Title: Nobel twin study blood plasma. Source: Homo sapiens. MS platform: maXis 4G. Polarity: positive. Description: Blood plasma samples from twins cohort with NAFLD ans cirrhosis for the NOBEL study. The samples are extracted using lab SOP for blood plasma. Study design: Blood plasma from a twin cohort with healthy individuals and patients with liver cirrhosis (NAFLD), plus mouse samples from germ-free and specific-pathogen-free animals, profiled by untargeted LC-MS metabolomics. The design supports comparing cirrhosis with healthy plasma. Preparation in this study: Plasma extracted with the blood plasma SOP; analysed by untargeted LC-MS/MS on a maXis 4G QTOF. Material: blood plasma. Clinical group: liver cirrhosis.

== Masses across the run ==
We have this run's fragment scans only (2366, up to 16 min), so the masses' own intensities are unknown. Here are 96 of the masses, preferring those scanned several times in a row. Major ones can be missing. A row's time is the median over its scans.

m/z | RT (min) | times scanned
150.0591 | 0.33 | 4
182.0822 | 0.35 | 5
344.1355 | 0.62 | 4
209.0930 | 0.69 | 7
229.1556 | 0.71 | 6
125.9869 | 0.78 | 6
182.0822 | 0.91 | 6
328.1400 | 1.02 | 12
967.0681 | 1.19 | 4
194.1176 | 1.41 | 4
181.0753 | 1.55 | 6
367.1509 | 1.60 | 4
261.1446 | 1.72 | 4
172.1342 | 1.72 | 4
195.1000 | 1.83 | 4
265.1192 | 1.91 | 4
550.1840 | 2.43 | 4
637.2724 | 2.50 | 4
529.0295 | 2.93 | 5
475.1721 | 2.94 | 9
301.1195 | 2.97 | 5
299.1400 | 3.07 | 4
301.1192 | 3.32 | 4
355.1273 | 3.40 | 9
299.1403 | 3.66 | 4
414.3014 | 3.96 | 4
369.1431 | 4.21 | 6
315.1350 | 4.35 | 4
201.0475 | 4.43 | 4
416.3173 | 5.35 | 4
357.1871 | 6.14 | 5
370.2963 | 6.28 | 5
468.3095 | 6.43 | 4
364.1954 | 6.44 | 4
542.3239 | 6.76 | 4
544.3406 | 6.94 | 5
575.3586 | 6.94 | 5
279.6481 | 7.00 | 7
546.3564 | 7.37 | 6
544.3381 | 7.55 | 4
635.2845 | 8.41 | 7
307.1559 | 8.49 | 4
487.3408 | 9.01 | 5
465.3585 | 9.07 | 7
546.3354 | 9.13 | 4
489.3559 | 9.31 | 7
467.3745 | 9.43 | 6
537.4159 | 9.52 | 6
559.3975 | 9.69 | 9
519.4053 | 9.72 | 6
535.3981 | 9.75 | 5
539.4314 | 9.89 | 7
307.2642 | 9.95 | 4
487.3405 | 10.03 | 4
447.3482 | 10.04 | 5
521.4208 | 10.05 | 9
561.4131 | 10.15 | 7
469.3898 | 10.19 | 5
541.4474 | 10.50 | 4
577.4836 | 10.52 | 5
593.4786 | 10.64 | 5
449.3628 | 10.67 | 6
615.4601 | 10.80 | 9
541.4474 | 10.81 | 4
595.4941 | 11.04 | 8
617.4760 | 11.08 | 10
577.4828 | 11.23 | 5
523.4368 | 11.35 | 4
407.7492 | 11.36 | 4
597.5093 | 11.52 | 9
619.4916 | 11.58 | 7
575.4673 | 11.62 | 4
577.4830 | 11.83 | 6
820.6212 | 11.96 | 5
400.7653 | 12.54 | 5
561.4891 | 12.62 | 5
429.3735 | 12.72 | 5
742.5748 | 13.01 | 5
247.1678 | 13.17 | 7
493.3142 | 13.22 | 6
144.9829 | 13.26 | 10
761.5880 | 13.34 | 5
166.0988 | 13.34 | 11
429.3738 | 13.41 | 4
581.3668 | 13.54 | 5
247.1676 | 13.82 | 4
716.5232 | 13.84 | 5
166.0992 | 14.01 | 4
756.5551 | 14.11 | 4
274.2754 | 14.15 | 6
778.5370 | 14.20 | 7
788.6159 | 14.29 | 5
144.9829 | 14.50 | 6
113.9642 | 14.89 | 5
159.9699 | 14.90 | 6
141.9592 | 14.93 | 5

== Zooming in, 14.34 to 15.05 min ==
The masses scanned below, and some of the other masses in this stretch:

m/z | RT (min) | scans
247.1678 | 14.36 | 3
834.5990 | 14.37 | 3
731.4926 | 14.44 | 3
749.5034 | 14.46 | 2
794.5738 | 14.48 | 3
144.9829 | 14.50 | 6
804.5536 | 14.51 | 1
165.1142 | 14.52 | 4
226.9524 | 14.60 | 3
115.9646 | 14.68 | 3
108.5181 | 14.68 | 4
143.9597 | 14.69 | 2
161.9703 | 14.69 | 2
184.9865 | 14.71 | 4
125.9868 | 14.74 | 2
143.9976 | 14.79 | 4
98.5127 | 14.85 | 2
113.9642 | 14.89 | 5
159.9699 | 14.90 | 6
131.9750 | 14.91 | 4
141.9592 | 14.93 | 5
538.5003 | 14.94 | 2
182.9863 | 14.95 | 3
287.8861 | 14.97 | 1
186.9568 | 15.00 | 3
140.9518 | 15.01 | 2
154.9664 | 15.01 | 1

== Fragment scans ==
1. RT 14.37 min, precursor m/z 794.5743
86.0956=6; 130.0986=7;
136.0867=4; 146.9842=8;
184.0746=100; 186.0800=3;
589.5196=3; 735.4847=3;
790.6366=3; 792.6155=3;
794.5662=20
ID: Likely formula C45H80NO8P ([M+H]+, ion C45H81NO8P+). (p = 0.75). Likely class: Glycerophospholipids.
Peaks: 794.5662 C45H81NO8P+ precursor; 184.0746 C5H15NO4P+; 146.9842 C4H4O4P+

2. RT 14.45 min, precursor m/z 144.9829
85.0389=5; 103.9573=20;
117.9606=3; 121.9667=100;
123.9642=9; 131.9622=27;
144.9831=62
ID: Likely inorganic or metal-containing ion. (p = 0.80)

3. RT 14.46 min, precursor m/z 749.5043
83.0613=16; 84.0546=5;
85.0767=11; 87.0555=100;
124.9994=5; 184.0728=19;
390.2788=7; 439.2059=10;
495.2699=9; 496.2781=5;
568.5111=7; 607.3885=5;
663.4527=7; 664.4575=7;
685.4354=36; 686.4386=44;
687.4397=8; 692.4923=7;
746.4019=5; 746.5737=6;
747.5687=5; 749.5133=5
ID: Fragments with one fitting formula: 87.0555 C3H7N2O+, 85.0767 C4H9N2+, 83.0613 C4H7N2+. No formula scored well. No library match.

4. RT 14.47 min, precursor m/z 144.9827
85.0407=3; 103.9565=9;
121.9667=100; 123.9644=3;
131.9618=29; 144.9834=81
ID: Likely inorganic or metal-containing ion. This scan alone may not settle the call. (p = 0.68)

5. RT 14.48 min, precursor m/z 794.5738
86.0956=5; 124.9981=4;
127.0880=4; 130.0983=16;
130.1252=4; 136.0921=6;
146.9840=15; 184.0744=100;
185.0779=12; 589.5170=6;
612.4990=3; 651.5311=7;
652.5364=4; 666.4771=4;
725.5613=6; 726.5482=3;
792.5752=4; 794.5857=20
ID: Likely formula C45H80NO8P ([M+H]+, ion C45H81NO8P+). (p = 0.98). Likely class: Glycerophospholipids.
Peaks: 184.0744 C5H15NO4P+; 146.9840 C4H4O4P+

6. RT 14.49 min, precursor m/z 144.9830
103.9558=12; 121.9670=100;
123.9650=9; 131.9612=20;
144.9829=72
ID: Likely inorganic or metal-containing ion. (p = 0.80)

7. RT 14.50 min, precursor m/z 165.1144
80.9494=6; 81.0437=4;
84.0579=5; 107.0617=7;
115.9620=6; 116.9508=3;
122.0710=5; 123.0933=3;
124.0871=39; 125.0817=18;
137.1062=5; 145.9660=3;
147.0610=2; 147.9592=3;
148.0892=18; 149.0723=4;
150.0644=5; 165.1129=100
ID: Composition C8H13N4+; not identified further.

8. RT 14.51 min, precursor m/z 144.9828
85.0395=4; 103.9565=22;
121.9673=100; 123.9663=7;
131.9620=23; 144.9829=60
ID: Likely inorganic or metal-containing ion. (p = 0.80)

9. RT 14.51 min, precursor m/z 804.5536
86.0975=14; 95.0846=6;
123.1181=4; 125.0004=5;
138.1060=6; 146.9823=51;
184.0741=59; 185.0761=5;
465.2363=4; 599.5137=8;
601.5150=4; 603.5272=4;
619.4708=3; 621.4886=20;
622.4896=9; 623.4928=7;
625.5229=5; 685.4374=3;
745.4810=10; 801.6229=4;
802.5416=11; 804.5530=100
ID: Tentative composition C44H80NNaO8P+. (p = 0.62). Likely class: Glycerophospholipids.
Peaks: 804.5530 C44H80NNaO8P+ precursor; 745.4810 C41H71NaO8P+ (C3H9N lost); 599.5137 C34H73NaO4P+; 146.9823 C2H5NaO4P+; 123.1181 C9H15+; 86.0975 C5H12N+

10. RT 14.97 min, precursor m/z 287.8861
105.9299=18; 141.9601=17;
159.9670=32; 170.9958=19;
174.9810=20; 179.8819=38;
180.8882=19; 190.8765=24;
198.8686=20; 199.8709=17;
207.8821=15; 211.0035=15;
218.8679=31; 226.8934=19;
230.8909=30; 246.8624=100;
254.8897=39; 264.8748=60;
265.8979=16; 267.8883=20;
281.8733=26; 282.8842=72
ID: Likely inorganic or metal-containing ion. (p = 0.65)

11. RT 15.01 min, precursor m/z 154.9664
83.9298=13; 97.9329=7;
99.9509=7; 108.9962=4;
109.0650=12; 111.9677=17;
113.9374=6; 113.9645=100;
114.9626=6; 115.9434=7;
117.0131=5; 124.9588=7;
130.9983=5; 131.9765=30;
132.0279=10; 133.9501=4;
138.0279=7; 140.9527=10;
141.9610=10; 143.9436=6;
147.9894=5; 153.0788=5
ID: Likely inorganic or metal-containing ion. (p = 0.65)

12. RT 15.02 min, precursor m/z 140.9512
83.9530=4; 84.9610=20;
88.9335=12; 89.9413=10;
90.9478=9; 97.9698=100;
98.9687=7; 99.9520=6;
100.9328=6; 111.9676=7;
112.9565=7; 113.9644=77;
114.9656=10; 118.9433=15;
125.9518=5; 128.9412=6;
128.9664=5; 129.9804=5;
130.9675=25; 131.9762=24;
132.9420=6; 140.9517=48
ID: Likely inorganic or metal-containing ion. (p = 0.80)

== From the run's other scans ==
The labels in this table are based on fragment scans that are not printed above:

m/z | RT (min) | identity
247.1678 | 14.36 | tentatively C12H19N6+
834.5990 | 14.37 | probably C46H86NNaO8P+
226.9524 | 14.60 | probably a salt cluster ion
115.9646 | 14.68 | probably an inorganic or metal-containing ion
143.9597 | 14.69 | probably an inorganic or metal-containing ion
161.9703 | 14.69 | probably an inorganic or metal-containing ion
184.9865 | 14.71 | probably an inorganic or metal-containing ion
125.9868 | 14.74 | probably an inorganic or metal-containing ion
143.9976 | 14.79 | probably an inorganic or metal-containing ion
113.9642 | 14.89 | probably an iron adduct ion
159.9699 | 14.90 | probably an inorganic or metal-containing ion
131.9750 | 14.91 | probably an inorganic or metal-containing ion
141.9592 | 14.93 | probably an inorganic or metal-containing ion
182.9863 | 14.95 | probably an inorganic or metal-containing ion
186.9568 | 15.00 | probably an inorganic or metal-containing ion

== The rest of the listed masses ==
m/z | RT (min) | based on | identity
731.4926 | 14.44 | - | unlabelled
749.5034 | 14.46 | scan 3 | unlabelled
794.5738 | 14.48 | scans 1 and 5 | probably C45H80NO8P [M+H]+
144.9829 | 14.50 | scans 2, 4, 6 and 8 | probably an inorganic or metal-containing ion
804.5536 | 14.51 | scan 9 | tentatively C44H80NNaO8P+
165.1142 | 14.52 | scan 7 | probably C8H13N4+
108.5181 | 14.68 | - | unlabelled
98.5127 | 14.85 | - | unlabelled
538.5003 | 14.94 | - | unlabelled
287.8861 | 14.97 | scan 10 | probably an inorganic or metal-containing ion
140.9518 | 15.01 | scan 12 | probably an inorganic or metal-containing ion
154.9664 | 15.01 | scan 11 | probably an inorganic or metal-containing ion